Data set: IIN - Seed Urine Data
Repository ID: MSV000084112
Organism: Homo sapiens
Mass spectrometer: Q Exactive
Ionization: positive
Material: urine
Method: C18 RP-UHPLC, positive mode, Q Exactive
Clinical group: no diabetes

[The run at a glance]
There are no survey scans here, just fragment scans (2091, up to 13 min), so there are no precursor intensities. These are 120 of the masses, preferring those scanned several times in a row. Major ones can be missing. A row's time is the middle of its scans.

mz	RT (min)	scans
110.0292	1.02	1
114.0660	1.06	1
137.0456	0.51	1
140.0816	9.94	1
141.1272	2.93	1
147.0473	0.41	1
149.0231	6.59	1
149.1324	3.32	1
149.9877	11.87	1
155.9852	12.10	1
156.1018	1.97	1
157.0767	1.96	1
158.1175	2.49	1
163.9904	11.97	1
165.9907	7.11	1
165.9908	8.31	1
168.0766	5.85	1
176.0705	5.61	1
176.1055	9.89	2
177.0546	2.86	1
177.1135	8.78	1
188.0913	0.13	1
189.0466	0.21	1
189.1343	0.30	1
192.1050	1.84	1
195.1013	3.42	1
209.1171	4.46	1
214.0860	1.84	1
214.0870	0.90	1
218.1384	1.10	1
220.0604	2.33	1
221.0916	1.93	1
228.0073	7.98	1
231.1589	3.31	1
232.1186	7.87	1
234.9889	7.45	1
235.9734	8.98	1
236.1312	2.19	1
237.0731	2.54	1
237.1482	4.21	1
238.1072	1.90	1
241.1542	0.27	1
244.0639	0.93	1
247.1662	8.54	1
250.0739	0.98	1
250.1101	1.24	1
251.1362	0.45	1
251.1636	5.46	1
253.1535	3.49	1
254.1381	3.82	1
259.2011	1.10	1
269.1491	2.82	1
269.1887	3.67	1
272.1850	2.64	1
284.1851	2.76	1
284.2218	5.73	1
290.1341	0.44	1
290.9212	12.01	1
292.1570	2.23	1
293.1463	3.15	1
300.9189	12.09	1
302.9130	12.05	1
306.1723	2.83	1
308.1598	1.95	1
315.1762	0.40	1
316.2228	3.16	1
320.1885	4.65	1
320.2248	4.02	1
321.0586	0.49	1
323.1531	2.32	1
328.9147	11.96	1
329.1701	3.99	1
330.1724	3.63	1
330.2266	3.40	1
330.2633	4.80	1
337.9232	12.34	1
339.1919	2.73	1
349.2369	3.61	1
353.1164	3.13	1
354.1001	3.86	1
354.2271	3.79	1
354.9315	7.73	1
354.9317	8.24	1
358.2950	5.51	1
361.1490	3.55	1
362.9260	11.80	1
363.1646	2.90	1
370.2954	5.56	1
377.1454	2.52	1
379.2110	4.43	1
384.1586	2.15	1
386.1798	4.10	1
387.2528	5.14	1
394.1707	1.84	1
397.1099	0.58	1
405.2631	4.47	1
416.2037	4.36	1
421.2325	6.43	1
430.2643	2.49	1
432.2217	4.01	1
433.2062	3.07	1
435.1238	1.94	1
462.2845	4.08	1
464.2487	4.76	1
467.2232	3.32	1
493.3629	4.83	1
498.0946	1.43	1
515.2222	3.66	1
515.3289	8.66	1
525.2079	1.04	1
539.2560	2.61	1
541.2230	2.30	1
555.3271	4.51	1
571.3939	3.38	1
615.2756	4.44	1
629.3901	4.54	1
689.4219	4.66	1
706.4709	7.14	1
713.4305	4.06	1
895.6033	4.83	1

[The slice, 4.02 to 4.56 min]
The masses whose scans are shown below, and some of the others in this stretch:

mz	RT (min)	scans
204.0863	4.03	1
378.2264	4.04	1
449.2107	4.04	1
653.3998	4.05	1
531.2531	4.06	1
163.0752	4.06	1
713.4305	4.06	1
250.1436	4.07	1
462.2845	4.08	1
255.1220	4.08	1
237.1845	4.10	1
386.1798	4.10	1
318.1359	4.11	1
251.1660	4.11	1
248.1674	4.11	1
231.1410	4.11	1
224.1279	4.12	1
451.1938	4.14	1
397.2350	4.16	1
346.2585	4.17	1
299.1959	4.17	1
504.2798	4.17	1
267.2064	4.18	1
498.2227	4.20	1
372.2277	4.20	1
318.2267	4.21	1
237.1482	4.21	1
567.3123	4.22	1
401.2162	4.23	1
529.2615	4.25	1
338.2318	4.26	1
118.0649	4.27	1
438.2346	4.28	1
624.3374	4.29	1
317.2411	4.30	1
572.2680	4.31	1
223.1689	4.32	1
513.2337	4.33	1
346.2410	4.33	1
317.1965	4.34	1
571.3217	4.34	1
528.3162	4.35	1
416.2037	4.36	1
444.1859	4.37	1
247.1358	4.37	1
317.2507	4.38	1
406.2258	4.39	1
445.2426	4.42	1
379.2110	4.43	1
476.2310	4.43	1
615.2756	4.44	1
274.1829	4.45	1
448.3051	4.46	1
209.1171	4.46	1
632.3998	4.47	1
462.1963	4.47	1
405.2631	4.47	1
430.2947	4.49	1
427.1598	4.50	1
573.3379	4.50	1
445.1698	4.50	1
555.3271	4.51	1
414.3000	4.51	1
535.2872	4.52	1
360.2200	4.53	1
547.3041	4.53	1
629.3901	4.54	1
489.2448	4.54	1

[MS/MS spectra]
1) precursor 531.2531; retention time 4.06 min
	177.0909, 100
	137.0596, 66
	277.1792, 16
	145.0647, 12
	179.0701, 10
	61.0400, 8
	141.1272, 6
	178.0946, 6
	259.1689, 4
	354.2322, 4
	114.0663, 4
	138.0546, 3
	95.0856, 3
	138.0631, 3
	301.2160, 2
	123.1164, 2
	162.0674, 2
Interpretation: Fragments with one fitting formula: 141.1272 C9H17O+. Tentative formulas, best first: C24H39N2O11+, score 0.31.

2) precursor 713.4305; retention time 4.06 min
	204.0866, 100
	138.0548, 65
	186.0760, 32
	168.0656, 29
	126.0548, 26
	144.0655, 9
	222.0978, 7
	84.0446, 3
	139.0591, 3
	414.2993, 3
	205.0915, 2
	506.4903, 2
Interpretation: Fragments with one fitting formula: 168.0656 C8H10NO3+, 144.0655 C6H10NO3+, 138.0548 C7H8NO2+, 126.0548 C6H8NO2+.

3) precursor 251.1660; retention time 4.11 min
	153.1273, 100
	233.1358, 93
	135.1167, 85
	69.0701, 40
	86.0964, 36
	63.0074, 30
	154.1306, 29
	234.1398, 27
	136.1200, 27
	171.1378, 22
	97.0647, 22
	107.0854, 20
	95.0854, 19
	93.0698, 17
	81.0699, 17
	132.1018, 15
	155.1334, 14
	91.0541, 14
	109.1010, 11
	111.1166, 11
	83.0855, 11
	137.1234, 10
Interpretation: Fragments with one fitting formula: 153.1273 C10H17O+, 135.1167 C10H15+, 111.1166 C8H15+, 109.1010 C8H13+, 107.0854 C8H11+, 97.0647 C6H9O+, 95.0854 C7H11+, 93.0698 C7H9+, 91.0541 C7H7+, 83.0855 C6H11+, 81.0699 C6H9+, 69.0701 C5H9+.

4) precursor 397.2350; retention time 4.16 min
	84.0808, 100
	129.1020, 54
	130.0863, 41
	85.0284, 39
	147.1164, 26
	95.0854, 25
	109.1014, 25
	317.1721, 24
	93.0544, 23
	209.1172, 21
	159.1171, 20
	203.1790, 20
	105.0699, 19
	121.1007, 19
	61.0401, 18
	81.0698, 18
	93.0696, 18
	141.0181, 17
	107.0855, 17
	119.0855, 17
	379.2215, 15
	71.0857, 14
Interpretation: Fragments with one fitting formula: 159.1171 C12H15+, 147.1164 C11H15+, 130.0863 C6H12NO2+, 121.1007 C9H13+, 119.0855 C9H11+, 109.1014 C8H13+, 107.0855 C8H11+, 105.0699 C8H9+, 95.0854 C7H11+, 93.0696 C7H9+, 93.0544 C3H9O3+, 85.0284 C4H5O2+, 84.0808 C5H10N+, 81.0698 C6H9+, 71.0857 C5H11+.

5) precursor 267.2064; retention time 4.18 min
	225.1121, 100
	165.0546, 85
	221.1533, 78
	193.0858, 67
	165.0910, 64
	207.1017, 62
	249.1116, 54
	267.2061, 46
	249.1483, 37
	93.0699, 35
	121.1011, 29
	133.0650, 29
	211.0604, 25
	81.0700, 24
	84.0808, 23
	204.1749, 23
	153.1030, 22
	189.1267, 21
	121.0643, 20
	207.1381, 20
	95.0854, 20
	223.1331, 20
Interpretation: Fragments with one fitting formula: 121.1011 C9H13+, 95.0854 C7H11+, 93.0699 C7H9+, 84.0808 C5H10N+, 81.0700 C6H9+.

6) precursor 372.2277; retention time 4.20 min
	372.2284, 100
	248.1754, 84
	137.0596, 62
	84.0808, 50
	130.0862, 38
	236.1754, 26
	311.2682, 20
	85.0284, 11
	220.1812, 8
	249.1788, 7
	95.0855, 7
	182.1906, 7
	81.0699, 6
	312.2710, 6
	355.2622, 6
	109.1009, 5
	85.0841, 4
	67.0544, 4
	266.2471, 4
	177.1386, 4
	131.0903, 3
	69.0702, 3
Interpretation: Fragments with one fitting formula: 130.0862 C6H12NO2+, 109.1009 C8H13+, 95.0855 C7H11+, 85.0284 C4H5O2+, 84.0808 C5H10N+, 81.0699 C6H9+. Tentative formulas, best first: C21H30N3O3+, score 0.44.

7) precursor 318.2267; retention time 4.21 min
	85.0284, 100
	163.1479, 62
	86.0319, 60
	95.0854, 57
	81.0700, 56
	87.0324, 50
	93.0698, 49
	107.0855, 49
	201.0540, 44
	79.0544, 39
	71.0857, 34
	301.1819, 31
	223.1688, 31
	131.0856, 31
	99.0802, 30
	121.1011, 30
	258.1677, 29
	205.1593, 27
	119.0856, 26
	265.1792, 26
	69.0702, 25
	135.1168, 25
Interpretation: Level 3: CAR 9:0;O | C16H31NO5 | [M+H]+. The places of the oxygens and of any double bond are not determined.
Peak formulas, by exact mass: m/z 265.1792 C16H25O3+ loss of 2 H2O + NH3 | m/z 223.1688 C14H23O2+ | m/z 205.1593 C14H21O+ | m/z 163.1479 C12H19+ | m/z 135.1168 C10H15+ | m/z 131.0856 C10H11+ | m/z 121.1011 C9H13+ | m/z 119.0856 C9H11+ | m/z 107.0855 C8H11+ | m/z 99.0802 C6H11O+ | m/z 95.0854 C7H11+ | m/z 93.0698 C7H9+ | m/z 85.0284 C4H5O2+ | m/z 81.0700 C6H9+ | m/z 79.0544 C6H7+ | m/z 71.0857 C5H11+ | m/z 69.0702 C5H9+

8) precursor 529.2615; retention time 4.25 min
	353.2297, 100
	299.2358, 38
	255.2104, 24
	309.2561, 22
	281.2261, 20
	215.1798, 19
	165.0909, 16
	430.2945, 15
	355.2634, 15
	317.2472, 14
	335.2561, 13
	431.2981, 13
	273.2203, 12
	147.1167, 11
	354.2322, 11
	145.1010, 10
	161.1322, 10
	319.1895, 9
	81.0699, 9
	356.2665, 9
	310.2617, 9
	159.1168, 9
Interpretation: Neutral losses: C6H8O6 to 353.2297. Fragments with one fitting formula: 161.1322 C12H17+, 159.1168 C12H15+, 147.1167 C11H15+, 145.1010 C11H13+, 81.0699 C6H9+.

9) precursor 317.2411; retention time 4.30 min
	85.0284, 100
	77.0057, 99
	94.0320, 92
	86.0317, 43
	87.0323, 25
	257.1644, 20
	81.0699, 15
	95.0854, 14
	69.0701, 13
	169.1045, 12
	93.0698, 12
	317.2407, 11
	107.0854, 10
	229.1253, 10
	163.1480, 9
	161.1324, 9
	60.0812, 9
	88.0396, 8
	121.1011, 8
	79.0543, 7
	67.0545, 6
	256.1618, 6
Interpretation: Fragments with one fitting formula: 107.0854 C8H11+, 95.0854 C7H11+, 93.0698 C7H9+, 88.0396 C3H6NO2+, 85.0284 C4H5O2+, 81.0699 C6H9+, 79.0543 C6H7+, 69.0701 C5H9+, 67.0545 C5H7+, 60.0812 C3H10N+.

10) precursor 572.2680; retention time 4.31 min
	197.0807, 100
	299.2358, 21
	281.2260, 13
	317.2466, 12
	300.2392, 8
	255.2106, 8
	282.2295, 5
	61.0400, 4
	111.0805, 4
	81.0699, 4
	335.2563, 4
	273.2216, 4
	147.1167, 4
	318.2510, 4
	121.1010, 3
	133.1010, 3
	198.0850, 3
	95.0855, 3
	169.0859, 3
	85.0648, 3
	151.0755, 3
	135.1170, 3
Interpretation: Best ion formula, uncertain: C27H42NO12+. This scan alone may not settle the call.
Peak formulas, by exact mass: m/z 335.2563 C21H35O3+ | m/z 317.2466 C21H33O2+ | m/z 299.2358 C21H31O+ | m/z 281.2260 C21H29+ | m/z 255.2106 C19H27+ | m/z 197.0807 C10H13O4+ | m/z 111.0805 C7H11O+ | m/z 81.0699 C6H9+

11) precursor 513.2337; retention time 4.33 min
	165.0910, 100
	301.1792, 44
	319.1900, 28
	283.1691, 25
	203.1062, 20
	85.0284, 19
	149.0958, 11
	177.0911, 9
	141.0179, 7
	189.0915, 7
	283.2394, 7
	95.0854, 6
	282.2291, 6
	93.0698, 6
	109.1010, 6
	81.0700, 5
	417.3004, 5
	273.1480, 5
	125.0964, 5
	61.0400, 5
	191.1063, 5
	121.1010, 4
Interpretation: C25H37O11+; most likely C25H36O11 as [M+H]+. No structure assigned.
Peak formulas, by exact mass: m/z 319.1900 C19H27O4+ | m/z 301.1792 C19H25O3+ | m/z 283.1691 C19H23O2+ | m/z 273.1480 C17H21O3+ | m/z 203.1062 C13H15O2+ | m/z 191.1063 C12H15O2+ | m/z 189.0915 C12H13O2+ | m/z 177.0911 C11H13O2+ | m/z 165.0910 C10H13O2+ | m/z 149.0958 C10H13O+ | m/z 141.0179 C6H5O4+ | m/z 125.0964 C8H13O+ | m/z 121.1010 C9H13+ | m/z 109.1010 C8H13+ | m/z 95.0854 C7H11+ | m/z 93.0698 C7H9+ | m/z 85.0284 C4H5O2+ | m/z 81.0700 C6H9+

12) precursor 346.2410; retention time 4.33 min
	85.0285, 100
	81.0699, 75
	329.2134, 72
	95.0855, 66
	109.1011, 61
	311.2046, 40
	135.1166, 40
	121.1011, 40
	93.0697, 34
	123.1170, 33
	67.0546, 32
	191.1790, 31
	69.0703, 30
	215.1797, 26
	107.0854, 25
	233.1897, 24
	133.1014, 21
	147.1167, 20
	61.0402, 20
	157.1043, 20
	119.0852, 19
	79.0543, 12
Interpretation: C18H36NO3S+; most likely C18H32O3S as [M+NH4]+. No structure assigned.
Peak formulas, by exact mass: m/z 329.2134 C18H33O3S+ loss of NH3 | m/z 311.2046 C18H31O2S+ loss of H2O + NH3 | m/z 233.1897 C16H25O+ | m/z 215.1797 C16H23+ | m/z 191.1790 C14H23+ | m/z 157.1043 C9H17S+ | m/z 147.1167 C11H15+ | m/z 135.1166 C10H15+ | m/z 133.1014 C10H13+ | m/z 123.1170 C9H15+ | m/z 121.1011 C9H13+ | m/z 119.0852 C9H11+ | m/z 109.1011 C8H13+ | m/z 107.0854 C8H11+ | m/z 95.0855 C7H11+ | m/z 93.0697 C7H9+ | m/z 85.0285 C4H5O2+ | m/z 81.0699 C6H9+ | m/z 79.0543 C6H7+ | m/z 69.0703 C5H9+ | m/z 67.0546 C5H7+

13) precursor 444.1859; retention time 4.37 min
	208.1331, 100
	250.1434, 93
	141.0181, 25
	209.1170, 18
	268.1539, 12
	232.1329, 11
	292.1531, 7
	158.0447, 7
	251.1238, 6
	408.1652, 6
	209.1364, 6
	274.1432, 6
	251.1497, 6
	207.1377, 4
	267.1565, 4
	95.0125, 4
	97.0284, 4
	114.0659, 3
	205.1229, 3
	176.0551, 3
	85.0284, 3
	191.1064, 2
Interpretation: C20H30NO10+; most likely C20H29NO10 as [M+H]+. No structure assigned.
Peak formulas, by exact mass: m/z 408.1652 C20H26NO8+ loss of 2 H2O | m/z 292.1531 C16H22NO4+ | m/z 274.1432 C16H20NO3+ | m/z 268.1539 C14H22NO4+ | m/z 250.1434 C14H20NO3+ | m/z 232.1329 C14H18NO2+ | m/z 209.1170 C12H17O3+ | m/z 208.1331 C12H18NO2+ | m/z 207.1377 C13H19O2+ | m/z 158.0447 C6H8NO4+ | m/z 141.0181 C6H5O4+

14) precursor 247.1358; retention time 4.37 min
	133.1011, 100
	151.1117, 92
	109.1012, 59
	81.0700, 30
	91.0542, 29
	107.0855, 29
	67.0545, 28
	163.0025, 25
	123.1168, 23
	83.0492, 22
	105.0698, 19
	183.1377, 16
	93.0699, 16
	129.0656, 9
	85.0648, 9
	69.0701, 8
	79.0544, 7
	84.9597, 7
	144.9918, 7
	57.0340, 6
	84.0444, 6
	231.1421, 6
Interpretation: Best ion formula, uncertain: C12H23O3S+. Another ion of the same compound would help confirm this.
Peak formulas, by exact mass: m/z 183.1377 C11H19O2+ loss of CH4OS | m/z 151.1117 C10H15O+ | m/z 133.1011 C10H13+ | m/z 123.1168 C9H15+ | m/z 109.1012 C8H13+ | m/z 107.0855 C8H11+ | m/z 105.0698 C8H9+ | m/z 93.0699 C7H9+ | m/z 91.0542 C7H7+ | m/z 85.0648 C5H9O+ | m/z 83.0492 C5H7O+ | m/z 81.0700 C6H9+ | m/z 79.0544 C6H7+ | m/z 69.0701 C5H9+ | m/z 67.0545 C5H7+ | m/z 57.0340 C3H5O+

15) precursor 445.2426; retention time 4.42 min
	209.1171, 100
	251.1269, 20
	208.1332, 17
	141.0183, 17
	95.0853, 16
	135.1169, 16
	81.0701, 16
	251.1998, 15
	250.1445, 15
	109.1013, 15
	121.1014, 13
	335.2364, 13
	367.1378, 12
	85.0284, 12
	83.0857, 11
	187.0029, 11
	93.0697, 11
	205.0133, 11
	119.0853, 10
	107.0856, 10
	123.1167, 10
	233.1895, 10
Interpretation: Composition C22H37O9+; not identified further. This scan alone may not settle the call.
Peak formulas, by exact mass: m/z 251.1998 C16H27O2+ | m/z 251.1269 C14H19O4+ | m/z 233.1895 C16H25O+ | m/z 209.1171 C12H17O3+ | m/z 141.0183 C6H5O4+ | m/z 135.1169 C10H15+ | m/z 123.1167 C9H15+ | m/z 121.1014 C9H13+ | m/z 119.0853 C9H11+ | m/z 109.1013 C8H13+ | m/z 107.0856 C8H11+ | m/z 95.0853 C7H11+ | m/z 93.0697 C7H9+ | m/z 85.0284 C4H5O2+ | m/z 83.0857 C6H11+ | m/z 81.0701 C6H9+

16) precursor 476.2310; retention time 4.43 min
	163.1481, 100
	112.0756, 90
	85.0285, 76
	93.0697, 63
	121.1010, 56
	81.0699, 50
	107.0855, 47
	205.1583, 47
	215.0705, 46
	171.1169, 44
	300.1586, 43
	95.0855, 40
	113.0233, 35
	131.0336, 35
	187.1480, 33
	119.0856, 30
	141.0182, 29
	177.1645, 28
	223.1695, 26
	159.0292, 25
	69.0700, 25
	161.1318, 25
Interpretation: Fragments with one fitting formula: 171.1169 C13H15+, 163.1481 C12H19+, 161.1318 C12H17+, 121.1010 C9H13+, 119.0856 C9H11+, 113.0233 C5H5O3+, 112.0756 C6H10NO+, 107.0855 C8H11+, 95.0855 C7H11+, 93.0697 C7H9+, 85.0285 C4H5O2+, 81.0699 C6H9+, 69.0700 C5H9+. Tentative formulas, best first: C18H38NO13+, score 0.21.

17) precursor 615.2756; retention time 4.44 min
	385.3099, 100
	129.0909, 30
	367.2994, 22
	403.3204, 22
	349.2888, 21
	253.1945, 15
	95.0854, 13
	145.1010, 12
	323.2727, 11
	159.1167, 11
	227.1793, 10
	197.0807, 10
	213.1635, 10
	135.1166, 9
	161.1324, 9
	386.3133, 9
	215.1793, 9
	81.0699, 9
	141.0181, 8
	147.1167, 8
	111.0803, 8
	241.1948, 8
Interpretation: Fragments with one fitting formula: 161.1324 C12H17+, 159.1167 C12H15+, 147.1167 C11H15+, 145.1010 C11H13+, 135.1166 C10H15+, 129.0909 C7H13O2+, 111.0803 C7H11O+, 95.0854 C7H11+, 81.0699 C6H9+. Tentative formulas, best first: C28H43N2O13+, score 0.28.

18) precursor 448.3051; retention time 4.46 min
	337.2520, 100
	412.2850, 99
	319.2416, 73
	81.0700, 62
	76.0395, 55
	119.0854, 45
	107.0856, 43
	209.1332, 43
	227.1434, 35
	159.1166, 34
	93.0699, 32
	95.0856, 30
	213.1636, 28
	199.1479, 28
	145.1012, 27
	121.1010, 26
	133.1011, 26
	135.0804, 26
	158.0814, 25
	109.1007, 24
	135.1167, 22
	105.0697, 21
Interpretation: Composition C26H42NO5+; not identified further. Class: Steroids and steroid derivatives.
Peak formulas, by exact mass: m/z 412.2850 C26H38NO3+ loss of 2 H2O | m/z 337.2520 C24H33O+ | m/z 319.2416 C24H31+ | m/z 227.1434 C16H19O+ | m/z 213.1636 C16H21+ | m/z 209.1332 C16H17+ | m/z 199.1479 C15H19+ | m/z 159.1166 C12H15+ | m/z 158.0814 C7H12NO3+ | m/z 145.1012 C11H13+ | m/z 135.1167 C10H15+ | m/z 135.0804 C9H11O+ | m/z 133.1011 C10H13+ | m/z 121.1010 C9H13+ | m/z 119.0854 C9H11+ | m/z 109.1007 C8H13+ | m/z 107.0856 C8H11+ | m/z 105.0697 C8H9+ | m/z 95.0856 C7H11+ | m/z 93.0699 C7H9+ | m/z 81.0700 C6H9+ | m/z 76.0395 C2H6NO2+

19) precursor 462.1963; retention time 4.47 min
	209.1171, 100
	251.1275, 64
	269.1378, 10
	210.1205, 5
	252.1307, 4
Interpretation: C20H32NO11+; most likely C20H28O11 as [M+NH4]+. No structure assigned.
Peak formulas, by exact mass: m/z 269.1378 C14H21O5+ | m/z 251.1275 C14H19O4+ | m/z 209.1171 C12H17O3+

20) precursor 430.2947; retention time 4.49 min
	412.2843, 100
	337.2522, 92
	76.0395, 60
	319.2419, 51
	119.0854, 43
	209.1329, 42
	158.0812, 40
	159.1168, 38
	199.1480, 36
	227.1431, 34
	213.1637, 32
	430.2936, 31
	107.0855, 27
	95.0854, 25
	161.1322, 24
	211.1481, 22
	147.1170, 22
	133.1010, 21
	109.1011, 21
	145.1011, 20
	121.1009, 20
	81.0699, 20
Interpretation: Neutral formula C26H43NO6 ([M+H-2H2O]+); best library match glycocholic acid, SMILES CC(CCC(=O)NCC(=O)O)C1CCC2C3C(O)CC4CC(O)CCC4(C)C3CC(O)C12C. Class: Lipids and lipid-like molecules / Steroids and steroid derivatives.
Peak formulas, by exact mass: m/z 430.2936 C26H40NO4+ (precursor) | m/z 412.2843 C26H38NO3+ loss of H2O | m/z 337.2522 C24H33O+ loss of C2H7NO3 | m/z 319.2419 C24H31+ | m/z 227.1431 C16H19O+ | m/z 213.1637 C16H21+ | m/z 211.1481 C16H19+ | m/z 209.1329 C16H17+ | m/z 199.1480 C15H19+ | m/z 161.1322 C12H17+ | m/z 159.1168 C12H15+ | m/z 158.0812 C7H12NO3+ from *C(C)CCC(=O)NCC(=O)O | m/z 147.1170 C11H15+ | m/z 145.1011 C11H13+ | m/z 133.1010 C10H13+ | m/z 121.1009 C9H13+ | m/z 119.0854 C9H11+ | m/z 109.1011 C8H13+ | m/z 107.0855 C8H11+ | m/z 95.0854 C7H11+ | m/z 81.0699 C6H9+ | m/z 76.0395 C2H6NO2+

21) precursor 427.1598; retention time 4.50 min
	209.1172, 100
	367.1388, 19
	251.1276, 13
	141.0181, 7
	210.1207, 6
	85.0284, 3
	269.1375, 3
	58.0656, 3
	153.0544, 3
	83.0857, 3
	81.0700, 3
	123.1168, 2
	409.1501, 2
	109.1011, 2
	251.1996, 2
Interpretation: Composition C20H27O10+; not identified further.
Peak formulas, by exact mass: m/z 367.1388 C18H23O8+ loss of C2H4O2 | m/z 251.1276 C14H19O4+ | m/z 209.1172 C12H17O3+ | m/z 141.0181 C6H5O4+

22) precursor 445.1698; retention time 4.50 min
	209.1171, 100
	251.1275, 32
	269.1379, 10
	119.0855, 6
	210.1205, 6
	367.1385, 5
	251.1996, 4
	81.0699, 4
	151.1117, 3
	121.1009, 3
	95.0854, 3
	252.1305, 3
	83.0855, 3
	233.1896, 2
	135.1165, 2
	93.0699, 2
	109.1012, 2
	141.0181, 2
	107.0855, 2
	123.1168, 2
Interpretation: Comes out with scan 19, and together they fit one molecule, C20H28O11, as [M+NH4]+ there and [M+H]+ here. So this ion is probably C20H29O11+.
Peak formulas, by exact mass: m/z 367.1385 C18H23O8+ loss of C2H6O3 | m/z 269.1379 C14H21O5+ | m/z 251.1275 C14H19O4+ | m/z 209.1171 C12H17O3+ | m/z 119.0855 C9H11+
Chance of each structure for C20H28O11 [M+H]+: CCCCCc1oc(CCC(=O)OC2OC(C(=O)O)C(O)C(O)C2O)c(C(=O)O)c1C (in silico) 0.11 | other 0.89

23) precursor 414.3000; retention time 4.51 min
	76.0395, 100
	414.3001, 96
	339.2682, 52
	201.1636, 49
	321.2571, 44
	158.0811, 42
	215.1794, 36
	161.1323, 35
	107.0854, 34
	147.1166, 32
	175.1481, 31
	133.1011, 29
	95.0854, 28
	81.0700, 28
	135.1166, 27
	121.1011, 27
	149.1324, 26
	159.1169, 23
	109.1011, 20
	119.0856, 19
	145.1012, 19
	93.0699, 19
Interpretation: Composition C26H40NO3+; not identified further. Class: Steroids and steroid derivatives. Possibly formed in the source.
Peak formulas, by exact mass: m/z 414.3001 C26H40NO3+ (precursor) | m/z 339.2682 C24H35O+ loss of C2H5NO2 | m/z 321.2571 C24H33+ loss of C2H7NO3 | m/z 215.1794 C16H23+ | m/z 201.1636 C15H21+ | m/z 175.1481 C13H19+ | m/z 161.1323 C12H17+ | m/z 159.1169 C12H15+ | m/z 158.0811 C7H12NO3+ | m/z 149.1324 C11H17+ | m/z 147.1166 C11H15+ | m/z 145.1012 C11H13+ | m/z 135.1166 C10H15+ | m/z 133.1011 C10H13+ | m/z 121.1011 C9H13+ | m/z 119.0856 C9H11+ | m/z 109.1011 C8H13+ | m/z 107.0854 C8H11+ | m/z 95.0854 C7H11+ | m/z 93.0699 C7H9+ | m/z 81.0700 C6H9+ | m/z 76.0395 C2H6NO2+

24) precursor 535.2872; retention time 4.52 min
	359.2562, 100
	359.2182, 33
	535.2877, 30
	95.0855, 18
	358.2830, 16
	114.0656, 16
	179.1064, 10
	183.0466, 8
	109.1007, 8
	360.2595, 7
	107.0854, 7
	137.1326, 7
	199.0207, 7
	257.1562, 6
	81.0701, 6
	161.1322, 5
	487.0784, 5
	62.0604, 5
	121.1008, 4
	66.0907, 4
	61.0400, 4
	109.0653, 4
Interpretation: C27H44NaO9+; most likely C27H44O9 as [M+Na]+. No structure assigned.
Peak formulas, by exact mass: m/z 535.2877 C27H44NaO9+ (precursor) | m/z 359.2562 C21H36NaO3+ | m/z 359.2182 C20H32NaO4+ | m/z 199.0207 C6H8NaO6+ | m/z 179.1064 C11H15O2+ | m/z 161.1322 C12H17+ | m/z 137.1326 C10H17+ | m/z 121.1008 C9H13+ | m/z 109.1007 C8H13+ | m/z 109.0653 C7H9O+ | m/z 107.0854 C8H11+ | m/z 95.0855 C7H11+ | m/z 81.0701 C6H9+

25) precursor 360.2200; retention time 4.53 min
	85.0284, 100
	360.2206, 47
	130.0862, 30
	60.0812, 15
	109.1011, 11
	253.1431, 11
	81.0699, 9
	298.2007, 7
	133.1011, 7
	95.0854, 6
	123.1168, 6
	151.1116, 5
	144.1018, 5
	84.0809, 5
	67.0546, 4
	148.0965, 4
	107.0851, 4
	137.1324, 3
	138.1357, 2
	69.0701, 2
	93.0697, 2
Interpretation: Best ion formula, uncertain: C18H34NO4S+.
Peak formulas, by exact mass: m/z 360.2206 C18H34NO4S+ (precursor) | m/z 298.2007 C16H28NO4+ loss of C2H6S | m/z 253.1431 C14H21O4+ | m/z 151.1116 C10H15O+ | m/z 148.0965 C6H14NO3+ | m/z 144.1018 C7H14NO2+ | m/z 133.1011 C10H13+ | m/z 130.0862 C6H12NO2+ | m/z 123.1168 C9H15+ | m/z 109.1011 C8H13+ | m/z 95.0854 C7H11+ | m/z 85.0284 C4H5O2+ | m/z 84.0809 C5H10N+ | m/z 81.0699 C6H9+ | m/z 67.0546 C5H7+ | m/z 60.0812 C3H10N+

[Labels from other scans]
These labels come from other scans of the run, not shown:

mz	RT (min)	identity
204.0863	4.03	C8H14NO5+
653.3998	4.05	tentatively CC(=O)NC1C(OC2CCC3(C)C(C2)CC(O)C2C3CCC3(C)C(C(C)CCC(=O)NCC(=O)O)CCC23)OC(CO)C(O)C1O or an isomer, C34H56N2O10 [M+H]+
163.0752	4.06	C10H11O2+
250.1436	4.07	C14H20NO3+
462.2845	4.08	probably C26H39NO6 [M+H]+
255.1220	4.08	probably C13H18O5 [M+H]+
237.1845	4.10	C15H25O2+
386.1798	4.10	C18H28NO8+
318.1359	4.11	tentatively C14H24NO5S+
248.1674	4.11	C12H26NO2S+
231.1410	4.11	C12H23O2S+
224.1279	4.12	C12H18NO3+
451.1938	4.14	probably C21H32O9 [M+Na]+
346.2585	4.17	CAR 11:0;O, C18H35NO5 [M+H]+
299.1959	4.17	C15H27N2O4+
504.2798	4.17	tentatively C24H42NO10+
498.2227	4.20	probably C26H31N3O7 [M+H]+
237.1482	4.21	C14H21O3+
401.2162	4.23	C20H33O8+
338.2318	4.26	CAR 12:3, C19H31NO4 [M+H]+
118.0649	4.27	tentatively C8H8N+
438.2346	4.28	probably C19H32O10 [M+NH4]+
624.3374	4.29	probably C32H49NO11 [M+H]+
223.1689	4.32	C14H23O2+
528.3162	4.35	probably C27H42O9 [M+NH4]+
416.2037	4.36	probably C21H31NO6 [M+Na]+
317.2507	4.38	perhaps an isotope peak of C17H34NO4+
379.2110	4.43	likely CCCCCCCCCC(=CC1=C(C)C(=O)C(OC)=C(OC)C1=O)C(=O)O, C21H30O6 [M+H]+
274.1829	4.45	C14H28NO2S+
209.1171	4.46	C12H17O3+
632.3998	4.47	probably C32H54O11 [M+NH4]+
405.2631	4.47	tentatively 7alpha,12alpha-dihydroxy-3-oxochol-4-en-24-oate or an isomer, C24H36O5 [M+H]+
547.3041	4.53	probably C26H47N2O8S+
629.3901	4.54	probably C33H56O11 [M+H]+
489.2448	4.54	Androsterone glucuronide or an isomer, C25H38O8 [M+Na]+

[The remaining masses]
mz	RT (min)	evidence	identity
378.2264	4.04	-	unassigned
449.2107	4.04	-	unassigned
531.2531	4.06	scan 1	unassigned
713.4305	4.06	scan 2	unassigned
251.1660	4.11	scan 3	unassigned
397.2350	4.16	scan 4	unassigned
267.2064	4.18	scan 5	unassigned
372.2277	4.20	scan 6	unassigned
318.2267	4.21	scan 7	CAR 9:0;O, C16H31NO5 [M+H]+
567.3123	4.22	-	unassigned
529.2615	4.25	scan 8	unassigned
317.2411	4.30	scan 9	unassigned
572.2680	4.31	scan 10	tentatively C27H42NO12+
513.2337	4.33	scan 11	probably C25H36O11 [M+H]+
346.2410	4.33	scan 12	probably C18H32O3S [M+NH4]+
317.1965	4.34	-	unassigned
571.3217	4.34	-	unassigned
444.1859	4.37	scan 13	probably C20H29NO10 [M+H]+
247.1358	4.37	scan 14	tentatively C12H23O3S+
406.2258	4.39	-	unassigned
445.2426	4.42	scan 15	probably C22H37O9+
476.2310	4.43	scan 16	unassigned
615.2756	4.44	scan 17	unassigned
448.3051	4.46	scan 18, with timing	probably [M+H-H2O]+ of the molecule that gives 430.2947 (putatively glycocholic acid)
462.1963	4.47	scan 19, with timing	probably [M+NH4]+ of the molecule that gives 445.1698 (C20H28O11)
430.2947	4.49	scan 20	putatively glycocholic acid, C26H43NO6 [M+H-2H2O]+
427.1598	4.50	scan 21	C20H27O10+
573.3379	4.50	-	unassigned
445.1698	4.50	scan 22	probably C20H28O11 [M+H]+
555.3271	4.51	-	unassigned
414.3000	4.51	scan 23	C26H40NO3+
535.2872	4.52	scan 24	probably C27H44O9 [M+Na]+
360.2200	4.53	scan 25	tentatively C18H34NO4S+

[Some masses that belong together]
- At 4.49 min, 2 masses probably come from one molecule, putatively glycocholic acid (C26H43NO6): 430.2947 [M+H-2H2O]+ and 448.3051 [M+H-H2O]+.
- At 4.50 min, 2 masses probably come from one molecule, C20H28O11: 445.1698 [M+H]+ and 462.1963 [M+NH4]+.